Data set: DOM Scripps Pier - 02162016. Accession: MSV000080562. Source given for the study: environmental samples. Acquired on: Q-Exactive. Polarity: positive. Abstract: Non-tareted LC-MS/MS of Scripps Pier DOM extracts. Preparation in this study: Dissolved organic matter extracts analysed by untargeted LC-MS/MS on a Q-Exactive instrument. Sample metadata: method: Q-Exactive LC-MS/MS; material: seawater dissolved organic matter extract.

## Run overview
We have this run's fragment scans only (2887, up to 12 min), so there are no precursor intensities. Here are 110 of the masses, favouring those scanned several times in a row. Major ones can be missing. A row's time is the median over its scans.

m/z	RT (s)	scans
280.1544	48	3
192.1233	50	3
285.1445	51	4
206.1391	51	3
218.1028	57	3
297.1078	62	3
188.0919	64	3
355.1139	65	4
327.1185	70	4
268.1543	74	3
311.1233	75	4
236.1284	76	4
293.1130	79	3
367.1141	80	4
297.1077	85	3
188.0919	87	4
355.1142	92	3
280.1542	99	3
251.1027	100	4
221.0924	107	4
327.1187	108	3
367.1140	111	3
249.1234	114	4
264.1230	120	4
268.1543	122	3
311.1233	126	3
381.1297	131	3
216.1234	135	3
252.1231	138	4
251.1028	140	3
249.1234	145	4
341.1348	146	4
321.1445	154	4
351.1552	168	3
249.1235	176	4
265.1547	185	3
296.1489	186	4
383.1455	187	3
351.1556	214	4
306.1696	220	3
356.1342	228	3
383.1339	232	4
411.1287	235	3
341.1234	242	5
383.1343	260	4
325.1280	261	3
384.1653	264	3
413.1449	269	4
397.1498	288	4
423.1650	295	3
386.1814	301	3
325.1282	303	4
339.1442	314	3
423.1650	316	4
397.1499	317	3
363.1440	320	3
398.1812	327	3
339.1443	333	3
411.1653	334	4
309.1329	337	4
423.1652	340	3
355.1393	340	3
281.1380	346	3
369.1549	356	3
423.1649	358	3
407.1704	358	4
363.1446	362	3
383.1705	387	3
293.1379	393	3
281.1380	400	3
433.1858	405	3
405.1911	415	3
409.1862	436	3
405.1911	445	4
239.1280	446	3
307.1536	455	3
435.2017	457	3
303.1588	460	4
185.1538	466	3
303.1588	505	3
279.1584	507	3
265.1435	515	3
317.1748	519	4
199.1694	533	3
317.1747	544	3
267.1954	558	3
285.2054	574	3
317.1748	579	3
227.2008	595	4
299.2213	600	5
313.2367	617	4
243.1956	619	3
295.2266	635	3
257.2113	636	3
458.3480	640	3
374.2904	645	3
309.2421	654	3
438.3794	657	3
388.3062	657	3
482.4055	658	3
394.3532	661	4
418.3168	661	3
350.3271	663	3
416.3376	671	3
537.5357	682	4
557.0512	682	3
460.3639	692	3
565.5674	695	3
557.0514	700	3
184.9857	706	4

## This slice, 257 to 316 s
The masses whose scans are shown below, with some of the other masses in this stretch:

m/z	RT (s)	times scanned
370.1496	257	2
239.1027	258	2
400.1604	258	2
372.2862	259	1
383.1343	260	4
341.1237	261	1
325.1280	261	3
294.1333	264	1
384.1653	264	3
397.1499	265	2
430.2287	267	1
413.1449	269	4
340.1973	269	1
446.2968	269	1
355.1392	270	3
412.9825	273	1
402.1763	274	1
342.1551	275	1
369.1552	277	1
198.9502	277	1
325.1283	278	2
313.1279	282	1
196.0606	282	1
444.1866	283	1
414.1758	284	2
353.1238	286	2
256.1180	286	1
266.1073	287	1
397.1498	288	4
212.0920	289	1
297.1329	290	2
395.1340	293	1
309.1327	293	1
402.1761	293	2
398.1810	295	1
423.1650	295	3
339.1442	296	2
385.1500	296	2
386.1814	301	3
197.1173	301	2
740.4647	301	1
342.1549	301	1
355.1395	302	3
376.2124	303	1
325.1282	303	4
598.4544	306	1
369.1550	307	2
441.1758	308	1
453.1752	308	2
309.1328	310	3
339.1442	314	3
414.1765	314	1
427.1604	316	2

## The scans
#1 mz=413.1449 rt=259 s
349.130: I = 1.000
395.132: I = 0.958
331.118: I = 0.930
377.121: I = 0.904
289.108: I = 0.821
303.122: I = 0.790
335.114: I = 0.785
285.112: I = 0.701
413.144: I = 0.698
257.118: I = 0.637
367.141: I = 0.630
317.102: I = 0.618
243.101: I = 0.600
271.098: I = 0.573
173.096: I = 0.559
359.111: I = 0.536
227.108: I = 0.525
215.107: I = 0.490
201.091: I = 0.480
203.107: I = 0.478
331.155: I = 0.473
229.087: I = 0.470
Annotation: Likely formula C19H24O10 ([M+H]+, ion C19H25O10+).
Fragment ions:
  m/z 173.096 C12H13O+
  m/z 201.091 C13H13O2+
  m/z 203.107 C13H15O2+
  m/z 215.107 C14H15O2+
  m/z 227.108 C15H15O2+
  m/z 229.087 C14H13O3+
  m/z 243.101 C15H15O3+
  m/z 257.118 C16H17O3+
  m/z 271.098 C16H15O4+
  m/z 285.112 C17H17O4+
  m/z 289.108 C16H17O5+
  m/z 303.122 C17H19O5+
  m/z 317.102 C17H17O6+
  m/z 331.118 C18H19O6+
  m/z 335.114 C17H19O7+
  m/z 349.130 C18H21O7+
  m/z 413.144 C19H25O10+ (precursor)

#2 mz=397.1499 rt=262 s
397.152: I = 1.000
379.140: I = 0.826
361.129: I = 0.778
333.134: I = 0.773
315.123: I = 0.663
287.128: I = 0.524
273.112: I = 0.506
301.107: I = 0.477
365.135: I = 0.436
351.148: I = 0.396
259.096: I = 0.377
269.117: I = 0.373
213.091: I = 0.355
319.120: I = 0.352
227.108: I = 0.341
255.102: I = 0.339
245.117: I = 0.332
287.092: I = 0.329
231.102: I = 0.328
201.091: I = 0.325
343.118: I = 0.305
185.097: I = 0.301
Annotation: Ion formula C19H25O9+; adduct and structure open.
Fragment ions:
  m/z 185.097 C13H13O+
  m/z 201.091 C13H13O2+
  m/z 213.091 C14H13O2+
  m/z 227.108 C15H15O2+
  m/z 231.102 C14H15O3+
  m/z 245.117 C15H17O3+
  m/z 255.102 C16H15O3+
  m/z 259.096 C15H15O4+
  m/z 269.117 C17H17O3+
  m/z 273.112 C16H17O4+
  m/z 287.092 C16H15O5+
  m/z 287.128 C17H19O4+
  m/z 301.107 C17H17O5+
  m/z 315.123 C18H19O5+
  m/z 333.134 C18H21O6+
  m/z 343.118 C19H19O6+
  m/z 361.129 C19H21O7+
  m/z 379.140 C19H23O8+
  m/z 397.152 C19H25O9+ (precursor)

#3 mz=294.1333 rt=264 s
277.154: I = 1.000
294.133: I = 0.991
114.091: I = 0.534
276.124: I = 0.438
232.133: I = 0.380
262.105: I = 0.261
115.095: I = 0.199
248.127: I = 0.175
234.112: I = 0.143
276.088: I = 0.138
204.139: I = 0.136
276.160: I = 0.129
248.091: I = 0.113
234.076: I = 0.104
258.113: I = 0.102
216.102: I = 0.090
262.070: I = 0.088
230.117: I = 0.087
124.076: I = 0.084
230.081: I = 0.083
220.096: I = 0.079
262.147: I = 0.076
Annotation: Best ion formula, uncertain: C15H20NO5+.
Fragment ions:
  m/z 114.091 C6H12NO+
  m/z 124.076 C7H10NO+
  m/z 204.139 C13H18NO+
  m/z 216.102 C13H14NO2+
  m/z 220.096 C12H14NO3+
  m/z 230.081 C13H12NO3+
  m/z 230.117 C14H16NO2+
  m/z 232.133 C14H18NO2+
  m/z 234.076 C12H12NO4+
  m/z 234.112 C13H16NO3+
  m/z 248.091 C13H14NO4+
  m/z 258.113 C15H16NO3+
  m/z 276.124 C15H18NO4+
  m/z 294.133 C15H20NO5+ (precursor)

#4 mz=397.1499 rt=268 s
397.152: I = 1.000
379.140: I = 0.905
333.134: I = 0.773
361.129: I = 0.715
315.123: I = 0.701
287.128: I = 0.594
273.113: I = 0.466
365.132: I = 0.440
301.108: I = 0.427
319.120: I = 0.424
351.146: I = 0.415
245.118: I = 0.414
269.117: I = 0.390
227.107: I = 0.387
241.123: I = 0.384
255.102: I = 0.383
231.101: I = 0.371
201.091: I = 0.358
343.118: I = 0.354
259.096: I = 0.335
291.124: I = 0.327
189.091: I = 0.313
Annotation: Likely formula C19H24O9 ([M+H]+, ion C19H25O9+).
Fragment ions:
  m/z 189.091 C12H13O2+
  m/z 201.091 C13H13O2+
  m/z 227.107 C15H15O2+
  m/z 231.101 C14H15O3+
  m/z 241.123 C16H17O2+
  m/z 245.118 C15H17O3+
  m/z 255.102 C16H15O3+
  m/z 269.117 C17H17O3+
  m/z 273.113 C16H17O4+
  m/z 287.128 C17H19O4+
  m/z 291.124 C16H19O5+
  m/z 301.108 C17H17O5+
  m/z 315.123 C18H19O5+
  m/z 333.134 C18H21O6+
  m/z 343.118 C19H19O6+
  m/z 361.129 C19H21O7+
  m/z 379.140 C19H23O8+
  m/z 397.152 C19H25O9+ (precursor)

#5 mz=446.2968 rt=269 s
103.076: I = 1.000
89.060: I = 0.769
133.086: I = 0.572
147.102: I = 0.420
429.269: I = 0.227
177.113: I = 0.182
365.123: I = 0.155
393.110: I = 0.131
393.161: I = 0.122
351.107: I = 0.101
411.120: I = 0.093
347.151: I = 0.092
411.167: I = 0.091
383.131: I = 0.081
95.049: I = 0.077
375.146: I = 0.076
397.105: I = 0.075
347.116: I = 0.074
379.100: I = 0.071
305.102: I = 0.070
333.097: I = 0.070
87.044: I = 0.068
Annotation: Likely formula C19H40O10 ([M+NH4]+, ion C19H44NO10+). Class: Organooxygen compounds.
Fragment ions:
  m/z 87.044 C4H7O2+
  m/z 89.060 C4H9O2+
  m/z 95.049 C6H7O+
  m/z 103.076 C5H11O2+
  m/z 133.086 C6H13O3+
  m/z 147.102 C7H15O3+
  m/z 177.113 C8H17O4+
  m/z 429.269 C19H41O10+
Chance of each structure for C19H40O10 [M+NH4]+:
  nonaethylene glycol monomethyl ether, COCCOCCOCCOCCOCCOCCOCCOCCOCCO: 0.25
  other: 0.75

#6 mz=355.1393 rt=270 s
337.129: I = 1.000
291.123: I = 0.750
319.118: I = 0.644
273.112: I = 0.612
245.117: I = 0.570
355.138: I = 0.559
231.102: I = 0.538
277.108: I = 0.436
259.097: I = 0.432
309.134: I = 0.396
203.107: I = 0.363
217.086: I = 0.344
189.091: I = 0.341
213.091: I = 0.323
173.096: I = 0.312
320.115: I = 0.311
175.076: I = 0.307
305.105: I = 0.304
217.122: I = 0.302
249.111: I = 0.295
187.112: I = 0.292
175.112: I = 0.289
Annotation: Likely formula C17H22O8 ([M+H]+, ion C17H23O8+).
Fragment ions:
  m/z 173.096 C12H13O+
  m/z 175.076 C11H11O2+
  m/z 175.112 C12H15O+
  m/z 187.112 C13H15O+
  m/z 189.091 C12H13O2+
  m/z 203.107 C13H15O2+
  m/z 213.091 C14H13O2+
  m/z 217.086 C13H13O3+
  m/z 231.102 C14H15O3+
  m/z 245.117 C15H17O3+
  m/z 259.097 C15H15O4+
  m/z 273.112 C16H17O4+
  m/z 277.108 C15H17O5+
  m/z 291.123 C16H19O5+
  m/z 309.134 C16H21O6+
  m/z 319.118 C17H19O6+
  m/z 337.129 C17H21O7+
  m/z 355.138 C17H23O8+ (precursor)

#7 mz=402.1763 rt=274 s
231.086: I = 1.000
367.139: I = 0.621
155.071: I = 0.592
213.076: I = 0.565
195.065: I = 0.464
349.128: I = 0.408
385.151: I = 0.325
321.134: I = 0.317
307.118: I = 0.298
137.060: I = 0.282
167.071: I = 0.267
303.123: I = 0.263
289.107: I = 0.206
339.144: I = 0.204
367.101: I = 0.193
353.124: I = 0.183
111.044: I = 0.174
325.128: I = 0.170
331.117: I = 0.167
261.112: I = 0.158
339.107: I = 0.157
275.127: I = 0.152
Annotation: Likely formula C18H24O9 ([M+NH4]+, ion C18H28NO9+).
Fragment ions:
  m/z 111.044 C6H7O2+
  m/z 137.060 C8H9O2+
  m/z 155.071 C8H11O3+
  m/z 167.071 C9H11O3+
  m/z 195.065 C10H11O4+
  m/z 213.076 C10H13O5+
  m/z 231.086 C10H15O6+
  m/z 261.112 C15H17O4+
  m/z 289.107 C16H17O5+
  m/z 303.123 C17H19O5+
  m/z 307.118 C16H19O6+
  m/z 321.134 C17H21O6+
  m/z 325.128 C16H21O7+
  m/z 331.117 C18H19O6+
  m/z 339.107 C16H19O8+
  m/z 339.144 C17H23O7+
  m/z 349.128 C18H21O7+
  m/z 353.124 C17H21O8+
  m/z 367.139 C18H23O8+
  m/z 385.151 C18H25O9+

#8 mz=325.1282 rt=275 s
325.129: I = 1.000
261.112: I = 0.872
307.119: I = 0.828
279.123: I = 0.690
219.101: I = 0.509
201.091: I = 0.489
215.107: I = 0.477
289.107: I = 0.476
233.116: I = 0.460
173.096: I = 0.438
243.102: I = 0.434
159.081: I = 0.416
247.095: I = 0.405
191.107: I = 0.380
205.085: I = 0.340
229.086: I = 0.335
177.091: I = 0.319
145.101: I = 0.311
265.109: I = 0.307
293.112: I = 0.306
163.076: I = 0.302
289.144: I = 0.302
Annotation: Ion formula C16H21O7+; adduct and structure open.
Fragment ions:
  m/z 145.101 C11H13+
  m/z 159.081 C11H11O+
  m/z 163.076 C10H11O2+
  m/z 173.096 C12H13O+
  m/z 177.091 C11H13O2+
  m/z 191.107 C12H15O2+
  m/z 201.091 C13H13O2+
  m/z 215.107 C14H15O2+
  m/z 219.101 C13H15O3+
  m/z 229.086 C14H13O3+
  m/z 243.102 C15H15O3+
  m/z 261.112 C15H17O4+
  m/z 279.123 C15H19O5+
  m/z 289.107 C16H17O5+
  m/z 307.119 C16H19O6+
  m/z 325.129 C16H21O7+ (precursor)

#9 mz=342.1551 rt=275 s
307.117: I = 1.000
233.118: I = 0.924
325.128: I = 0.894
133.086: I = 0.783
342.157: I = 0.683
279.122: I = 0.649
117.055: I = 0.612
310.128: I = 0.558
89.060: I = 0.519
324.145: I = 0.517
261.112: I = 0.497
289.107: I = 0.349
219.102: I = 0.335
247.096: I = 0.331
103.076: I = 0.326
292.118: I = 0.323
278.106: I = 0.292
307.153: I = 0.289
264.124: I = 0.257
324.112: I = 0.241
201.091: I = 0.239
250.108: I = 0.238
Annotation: Ion formula C16H24NO7+; adduct and structure open.
Fragment ions:
  m/z 89.060 C4H9O2+
  m/z 103.076 C5H11O2+
  m/z 117.055 C5H9O3+
  m/z 133.086 C6H13O3+
  m/z 201.091 C13H13O2+
  m/z 219.102 C13H15O3+
  m/z 233.118 C14H17O3+
  m/z 247.096 C14H15O4+
  m/z 250.108 C13H16NO4+
  m/z 261.112 C15H17O4+
  m/z 264.124 C14H18NO4+
  m/z 279.122 C15H19O5+
  m/z 289.107 C16H17O5+
  m/z 292.118 C15H18NO5+
  m/z 307.117 C16H19O6+
  m/z 310.128 C15H20NO6+
  m/z 324.145 C16H22NO6+
  m/z 325.128 C16H21O7+
  m/z 342.157 C16H24NO7+ (precursor)

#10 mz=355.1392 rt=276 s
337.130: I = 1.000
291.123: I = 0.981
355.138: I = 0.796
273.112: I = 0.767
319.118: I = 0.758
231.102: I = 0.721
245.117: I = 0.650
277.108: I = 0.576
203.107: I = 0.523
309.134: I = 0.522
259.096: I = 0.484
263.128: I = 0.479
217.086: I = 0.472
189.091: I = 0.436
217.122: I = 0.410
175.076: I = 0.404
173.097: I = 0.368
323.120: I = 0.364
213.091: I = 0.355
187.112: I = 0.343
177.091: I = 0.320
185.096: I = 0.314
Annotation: Likely formula C17H22O8 ([M+H]+, ion C17H23O8+).
Fragment ions:
  m/z 173.097 C12H13O+
  m/z 175.076 C11H11O2+
  m/z 177.091 C11H13O2+
  m/z 185.096 C13H13O+
  m/z 187.112 C13H15O+
  m/z 189.091 C12H13O2+
  m/z 203.107 C13H15O2+
  m/z 213.091 C14H13O2+
  m/z 217.086 C13H13O3+
  m/z 217.122 C14H17O2+
  m/z 231.102 C14H15O3+
  m/z 245.117 C15H17O3+
  m/z 259.096 C15H15O4+
  m/z 263.128 C15H19O4+
  m/z 273.112 C16H17O4+
  m/z 277.108 C15H17O5+
  m/z 291.123 C16H19O5+
  m/z 309.134 C16H21O6+
  m/z 319.118 C17H19O6+
  m/z 337.130 C17H21O7+
  m/z 355.138 C17H23O8+ (precursor)

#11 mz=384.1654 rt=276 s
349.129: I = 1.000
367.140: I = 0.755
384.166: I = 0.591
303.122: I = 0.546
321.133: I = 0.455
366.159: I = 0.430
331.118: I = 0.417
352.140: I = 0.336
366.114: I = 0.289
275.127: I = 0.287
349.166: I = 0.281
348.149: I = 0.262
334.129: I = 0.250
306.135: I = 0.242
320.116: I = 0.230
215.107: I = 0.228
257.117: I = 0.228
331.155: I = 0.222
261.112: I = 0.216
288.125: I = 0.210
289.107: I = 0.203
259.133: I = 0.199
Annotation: Ion formula C18H26NO8+; adduct and structure open.
Fragment ions:
  m/z 215.107 C14H15O2+
  m/z 257.117 C16H17O3+
  m/z 259.133 C16H19O3+
  m/z 261.112 C15H17O4+
  m/z 275.127 C16H19O4+
  m/z 289.107 C16H17O5+
  m/z 303.122 C17H19O5+
  m/z 306.135 C16H20NO5+
  m/z 321.133 C17H21O6+
  m/z 331.118 C18H19O6+
  m/z 334.129 C17H20NO6+
  m/z 349.129 C18H21O7+
  m/z 352.140 C17H22NO7+
  m/z 367.140 C18H23O8+
  m/z 384.166 C18H26NO8+ (precursor)

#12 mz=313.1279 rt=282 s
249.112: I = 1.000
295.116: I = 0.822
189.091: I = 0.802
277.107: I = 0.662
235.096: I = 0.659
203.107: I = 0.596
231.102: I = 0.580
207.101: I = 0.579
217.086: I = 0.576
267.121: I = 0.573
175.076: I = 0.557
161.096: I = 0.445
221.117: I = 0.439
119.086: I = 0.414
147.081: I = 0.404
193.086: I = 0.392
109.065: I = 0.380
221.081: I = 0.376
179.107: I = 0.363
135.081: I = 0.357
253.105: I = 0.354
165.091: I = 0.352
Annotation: Precursor loses 2 H2O to 277.107, CH2O2 + H2O to 249.112. Low-mass fragments fit 135.081 C9H11O+, 119.086 C9H11+, 109.065 C7H9O+. Formula: undetermined. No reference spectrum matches.

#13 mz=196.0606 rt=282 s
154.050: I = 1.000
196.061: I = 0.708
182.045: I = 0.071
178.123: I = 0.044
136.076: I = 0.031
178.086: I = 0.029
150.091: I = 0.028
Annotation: Ion formula C9H10NO4+; adduct and structure open. Class: Pyridines and derivatives.
Fragment ions:
  m/z 154.050 C7H8NO3+
  m/z 182.045 C8H8NO4+
  m/z 196.061 C9H10NO4+ (precursor)

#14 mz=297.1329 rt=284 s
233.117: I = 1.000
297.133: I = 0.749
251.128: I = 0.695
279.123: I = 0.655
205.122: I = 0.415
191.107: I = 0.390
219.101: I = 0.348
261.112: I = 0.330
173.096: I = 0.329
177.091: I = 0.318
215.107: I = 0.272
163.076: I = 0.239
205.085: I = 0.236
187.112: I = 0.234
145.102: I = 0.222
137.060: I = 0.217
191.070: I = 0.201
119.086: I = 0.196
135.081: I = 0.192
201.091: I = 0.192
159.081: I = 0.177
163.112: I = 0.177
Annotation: Likely formula C15H20O6 ([M+H]+, ion C15H21O6+).
Fragment ions:
  m/z 119.086 C9H11+
  m/z 135.081 C9H11O+
  m/z 137.060 C8H9O2+
  m/z 145.102 C11H13+
  m/z 159.081 C11H11O+
  m/z 163.076 C10H11O2+
  m/z 163.112 C11H15O+
  m/z 173.096 C12H13O+
  m/z 177.091 C11H13O2+
  m/z 187.112 C13H15O+
  m/z 191.070 C11H11O3+
  m/z 191.107 C12H15O2+
  m/z 201.091 C13H13O2+
  m/z 205.085 C12H13O3+
  m/z 205.122 C13H17O2+
  m/z 215.107 C14H15O2+
  m/z 219.101 C13H15O3+
  m/z 233.117 C14H17O3+
  m/z 251.128 C14H19O4+
  m/z 261.112 C15H17O4+
  m/z 279.123 C15H19O5+
  m/z 297.133 C15H21O6+ (precursor)

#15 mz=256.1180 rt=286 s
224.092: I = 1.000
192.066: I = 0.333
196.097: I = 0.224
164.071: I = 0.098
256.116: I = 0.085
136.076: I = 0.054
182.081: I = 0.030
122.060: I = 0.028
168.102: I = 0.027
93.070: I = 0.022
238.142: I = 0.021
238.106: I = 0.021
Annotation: Likely formula C12H17NO5 ([M+H]+, ion C12H18NO5+).
Fragment ions:
  m/z 136.076 C8H10NO+
  m/z 164.071 C9H10NO2+
  m/z 192.066 C10H10NO3+
  m/z 196.097 C10H14NO3+
  m/z 224.092 C11H14NO4+
  m/z 256.116 C12H18NO5+ (precursor)
Chance of each structure for C12H17NO5 [M+H]+:
  COC(=O)CCC1(C)C=C(CC(=O)OC)NC1=O: 0.08
  COC(=O)C=C1CNC(=O)C1(C)CCC(=O)OC: 0.06
  COC(=O)CCC1C(=O)NC2(C)OC(=O)CC12C: 0.04
  other: 0.82

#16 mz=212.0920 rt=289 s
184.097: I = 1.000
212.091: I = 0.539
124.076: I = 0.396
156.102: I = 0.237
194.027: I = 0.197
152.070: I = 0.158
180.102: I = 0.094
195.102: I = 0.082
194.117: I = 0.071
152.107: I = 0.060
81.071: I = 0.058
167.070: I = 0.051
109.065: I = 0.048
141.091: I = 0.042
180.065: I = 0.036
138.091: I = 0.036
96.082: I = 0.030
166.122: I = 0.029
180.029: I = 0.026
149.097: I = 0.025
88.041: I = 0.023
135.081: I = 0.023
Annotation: Ion formula C10H14NO4+; adduct and structure open.
Fragment ions:
  m/z 109.065 C7H9O+
  m/z 124.076 C7H10NO+
  m/z 141.091 C8H13O2+
  m/z 152.070 C8H10NO2+
  m/z 156.102 C8H14NO2+
  m/z 167.070 C9H11O3+
  m/z 184.097 C9H14NO3+
  m/z 212.091 C10H14NO4+ (precursor)

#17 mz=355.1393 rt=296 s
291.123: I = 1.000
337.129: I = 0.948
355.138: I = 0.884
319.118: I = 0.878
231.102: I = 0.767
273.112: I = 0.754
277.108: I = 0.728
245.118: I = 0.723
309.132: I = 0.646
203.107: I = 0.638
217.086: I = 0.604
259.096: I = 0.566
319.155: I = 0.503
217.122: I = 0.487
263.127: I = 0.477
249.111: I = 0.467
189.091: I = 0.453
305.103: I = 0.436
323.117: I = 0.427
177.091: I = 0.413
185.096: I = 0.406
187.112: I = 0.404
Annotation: Likely formula C17H22O8 ([M+H]+, ion C17H23O8+).
Fragment ions:
  m/z 177.091 C11H13O2+
  m/z 185.096 C13H13O+
  m/z 187.112 C13H15O+
  m/z 189.091 C12H13O2+
  m/z 203.107 C13H15O2+
  m/z 217.086 C13H13O3+
  m/z 217.122 C14H17O2+
  m/z 231.102 C14H15O3+
  m/z 245.118 C15H17O3+
  m/z 259.096 C15H15O4+
  m/z 273.112 C16H17O4+
  m/z 277.108 C15H17O5+
  m/z 291.123 C16H19O5+
  m/z 305.103 C16H17O6+
  m/z 319.118 C17H19O6+
  m/z 337.129 C17H21O7+
  m/z 355.138 C17H23O8+ (precursor)

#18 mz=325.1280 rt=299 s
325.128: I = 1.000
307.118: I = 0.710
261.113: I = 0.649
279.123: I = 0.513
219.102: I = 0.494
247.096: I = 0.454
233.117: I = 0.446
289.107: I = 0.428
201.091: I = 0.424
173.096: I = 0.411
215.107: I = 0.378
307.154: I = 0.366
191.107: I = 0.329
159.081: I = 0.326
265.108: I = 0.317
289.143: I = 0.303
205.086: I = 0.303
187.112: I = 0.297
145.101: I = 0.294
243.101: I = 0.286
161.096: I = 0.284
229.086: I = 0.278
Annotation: Ion formula C16H21O7+; adduct and structure open.
Fragment ions:
  m/z 145.101 C11H13+
  m/z 159.081 C11H11O+
  m/z 161.096 C11H13O+
  m/z 173.096 C12H13O+
  m/z 187.112 C13H15O+
  m/z 191.107 C12H15O2+
  m/z 201.091 C13H13O2+
  m/z 205.086 C12H13O3+
  m/z 215.107 C14H15O2+
  m/z 219.102 C13H15O3+
  m/z 229.086 C14H13O3+
  m/z 233.117 C14H17O3+
  m/z 243.101 C15H15O3+
  m/z 247.096 C14H15O4+
  m/z 261.113 C15H17O4+
  m/z 265.108 C14H17O5+
  m/z 279.123 C15H19O5+
  m/z 289.107 C16H17O5+
  m/z 307.118 C16H19O6+
  m/z 325.128 C16H21O7+ (precursor)

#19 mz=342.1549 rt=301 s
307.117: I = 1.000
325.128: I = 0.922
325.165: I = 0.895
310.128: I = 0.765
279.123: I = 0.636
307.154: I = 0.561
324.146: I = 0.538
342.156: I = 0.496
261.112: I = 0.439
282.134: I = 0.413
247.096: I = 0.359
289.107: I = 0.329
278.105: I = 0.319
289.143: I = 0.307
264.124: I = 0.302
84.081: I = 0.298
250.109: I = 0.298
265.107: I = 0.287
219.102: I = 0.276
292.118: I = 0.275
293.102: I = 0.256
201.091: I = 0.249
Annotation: Ion formula C16H24NO7+; adduct and structure open.
Fragment ions:
  m/z 201.091 C13H13O2+
  m/z 219.102 C13H15O3+
  m/z 247.096 C14H15O4+
  m/z 250.109 C13H16NO4+
  m/z 261.112 C15H17O4+
  m/z 264.124 C14H18NO4+
  m/z 265.107 C14H17O5+
  m/z 279.123 C15H19O5+
  m/z 282.134 C14H20NO5+
  m/z 289.107 C16H17O5+
  m/z 292.118 C15H18NO5+
  m/z 293.102 C15H17O6+
  m/z 307.117 C16H19O6+
  m/z 324.146 C16H22NO6+
  m/z 325.128 C16H21O7+
  m/z 342.156 C16H24NO7+ (precursor)

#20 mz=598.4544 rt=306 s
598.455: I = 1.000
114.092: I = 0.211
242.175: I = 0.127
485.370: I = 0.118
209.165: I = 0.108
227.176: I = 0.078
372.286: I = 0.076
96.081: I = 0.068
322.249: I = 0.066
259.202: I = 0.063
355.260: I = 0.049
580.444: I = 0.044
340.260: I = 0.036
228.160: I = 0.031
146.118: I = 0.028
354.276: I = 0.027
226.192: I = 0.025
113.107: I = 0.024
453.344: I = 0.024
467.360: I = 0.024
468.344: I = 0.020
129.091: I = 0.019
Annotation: Likely formula C31H59N5O6 ([M+H]+, ion C31H60N5O6+).
Fragment ions:
  m/z 96.081 C6H10N+
  m/z 113.107 C6H13N2+
  m/z 114.092 C6H12NO+
  m/z 129.091 C7H13O2+
  m/z 146.118 C7H16NO2+
  m/z 209.165 C12H21N2O+
  m/z 226.192 C12H24N3O+
  m/z 227.176 C12H23N2O2+
  m/z 228.160 C12H22NO3+
  m/z 242.175 C13H24NO3+
  m/z 259.202 C13H27N2O3+
  m/z 322.249 C18H32N3O2+
  m/z 340.260 C18H34N3O3+
  m/z 354.276 C19H36N3O3+
  m/z 355.260 C19H35N2O4+
  m/z 372.286 C19H38N3O4+
  m/z 453.344 C24H45N4O4+
  m/z 467.360 C25H47N4O4+
  m/z 468.344 C25H46N3O5+
  m/z 485.370 C25H49N4O5+
  m/z 580.444 C31H58N5O5+
  m/z 598.455 C31H60N5O6+ (precursor)
Chance of each structure for C31H59N5O6 [M+H]+:
  COC(=O)CCCCCNC(=O)CCCCCNC(=O)CCCCCNC(=O)CCCCCNC(=O)CCCCCN (in silico): 0.18
  other: 0.82

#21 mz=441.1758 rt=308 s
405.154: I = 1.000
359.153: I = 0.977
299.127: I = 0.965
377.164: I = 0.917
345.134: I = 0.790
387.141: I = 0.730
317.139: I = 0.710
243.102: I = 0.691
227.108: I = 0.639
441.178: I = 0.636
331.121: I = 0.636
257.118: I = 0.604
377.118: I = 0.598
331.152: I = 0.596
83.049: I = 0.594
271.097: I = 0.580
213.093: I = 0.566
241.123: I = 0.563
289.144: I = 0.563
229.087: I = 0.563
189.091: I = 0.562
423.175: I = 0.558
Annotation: Ion formula C21H29O10+; adduct and structure open.
Fragment ions:
  m/z 83.049 C5H7O+
  m/z 189.091 C12H13O2+
  m/z 227.108 C15H15O2+
  m/z 229.087 C14H13O3+
  m/z 241.123 C16H17O2+
  m/z 243.102 C15H15O3+
  m/z 257.118 C16H17O3+
  m/z 289.144 C17H21O4+
  m/z 299.127 C18H19O4+
  m/z 317.139 C18H21O5+
  m/z 345.134 C19H21O6+
  m/z 405.154 C21H25O8+
  m/z 441.178 C21H29O10+ (precursor)

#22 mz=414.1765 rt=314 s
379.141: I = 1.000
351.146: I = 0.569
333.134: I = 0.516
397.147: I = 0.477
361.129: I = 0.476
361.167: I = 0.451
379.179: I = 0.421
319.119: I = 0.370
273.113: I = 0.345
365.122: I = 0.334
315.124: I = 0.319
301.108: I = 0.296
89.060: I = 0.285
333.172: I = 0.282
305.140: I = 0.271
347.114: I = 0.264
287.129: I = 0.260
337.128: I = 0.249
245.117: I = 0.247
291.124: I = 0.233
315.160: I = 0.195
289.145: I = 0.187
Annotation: Likely formula C19H24O9 ([M+NH4]+, ion C19H28NO9+).
Fragment ions:
  m/z 89.060 C4H9O2+
  m/z 245.117 C15H17O3+
  m/z 273.113 C16H17O4+
  m/z 287.129 C17H19O4+
  m/z 291.124 C16H19O5+
  m/z 301.108 C17H17O5+
  m/z 305.140 C17H21O5+
  m/z 315.124 C18H19O5+
  m/z 319.119 C17H19O6+
  m/z 333.134 C18H21O6+
  m/z 337.128 C17H21O7+
  m/z 347.114 C18H19O7+
  m/z 361.129 C19H21O7+

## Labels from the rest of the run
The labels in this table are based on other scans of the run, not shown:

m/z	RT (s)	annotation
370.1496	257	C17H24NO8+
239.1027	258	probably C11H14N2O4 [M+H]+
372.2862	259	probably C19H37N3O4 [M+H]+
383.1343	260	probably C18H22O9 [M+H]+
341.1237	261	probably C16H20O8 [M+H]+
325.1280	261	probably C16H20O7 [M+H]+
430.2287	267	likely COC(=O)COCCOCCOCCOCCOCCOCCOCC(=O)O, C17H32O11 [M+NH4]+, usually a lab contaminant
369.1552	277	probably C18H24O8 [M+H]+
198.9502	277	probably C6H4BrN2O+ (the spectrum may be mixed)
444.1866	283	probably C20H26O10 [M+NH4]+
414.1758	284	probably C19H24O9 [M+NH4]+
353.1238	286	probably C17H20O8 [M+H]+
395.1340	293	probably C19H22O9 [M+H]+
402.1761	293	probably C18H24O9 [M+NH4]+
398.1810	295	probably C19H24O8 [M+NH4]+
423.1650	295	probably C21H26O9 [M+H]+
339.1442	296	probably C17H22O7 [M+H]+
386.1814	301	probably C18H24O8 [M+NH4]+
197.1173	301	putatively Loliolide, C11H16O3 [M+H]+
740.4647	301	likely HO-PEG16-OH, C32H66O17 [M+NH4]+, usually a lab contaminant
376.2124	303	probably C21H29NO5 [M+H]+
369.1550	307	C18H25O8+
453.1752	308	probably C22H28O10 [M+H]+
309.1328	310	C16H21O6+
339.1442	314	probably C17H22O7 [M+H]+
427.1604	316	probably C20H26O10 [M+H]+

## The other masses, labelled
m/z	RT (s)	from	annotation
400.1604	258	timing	probably [M+NH4]+ of the molecule that gives 383.1343 (C18H22O9)
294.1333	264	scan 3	tentatively C15H20NO5+
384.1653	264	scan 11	C18H26NO8+
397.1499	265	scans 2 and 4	probably C19H24O9 [M+H]+
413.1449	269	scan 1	probably C19H24O10 [M+H]+
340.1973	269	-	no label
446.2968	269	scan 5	probably C19H40O10 [M+NH4]+
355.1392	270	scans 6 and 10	probably C17H22O8 [M+H]+
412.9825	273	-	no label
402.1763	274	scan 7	probably C18H24O9 [M+NH4]+
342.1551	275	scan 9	C16H24NO7+
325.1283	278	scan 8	C16H21O7+
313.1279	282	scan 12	no label
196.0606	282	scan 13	C9H10NO4+
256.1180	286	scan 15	probably C12H17NO5 [M+H]+
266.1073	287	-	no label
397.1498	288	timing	probably [M+H]+ of the molecule that gives 414.1758 (C19H24O9)
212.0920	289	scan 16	C10H14NO4+
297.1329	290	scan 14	probably C15H20O6 [M+H]+
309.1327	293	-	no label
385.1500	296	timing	probably [M+H]+ of the molecule that gives 402.1761 (C18H24O9)
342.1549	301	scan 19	C16H24NO7+
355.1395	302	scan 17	probably C17H22O8 [M+H]+
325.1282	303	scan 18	C16H21O7+
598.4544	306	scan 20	probably C31H59N5O6 [M+H]+
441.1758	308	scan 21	C21H29O10+
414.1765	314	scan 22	probably C19H24O9 [M+NH4]+

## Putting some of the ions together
- At 260 s, 2 masses probably come from one molecule, C18H22O9: 383.1343 [M+H]+ and 400.1604 [M+NH4]+.
- At 284 s, 2 masses probably come from one molecule, C19H24O9: 414.1758 [M+NH4]+ and 397.1498 [M+H]+.
- At 293 s, 2 masses probably come from one molecule, C18H24O9: 402.1761 [M+NH4]+ and 385.1500 [M+H]+.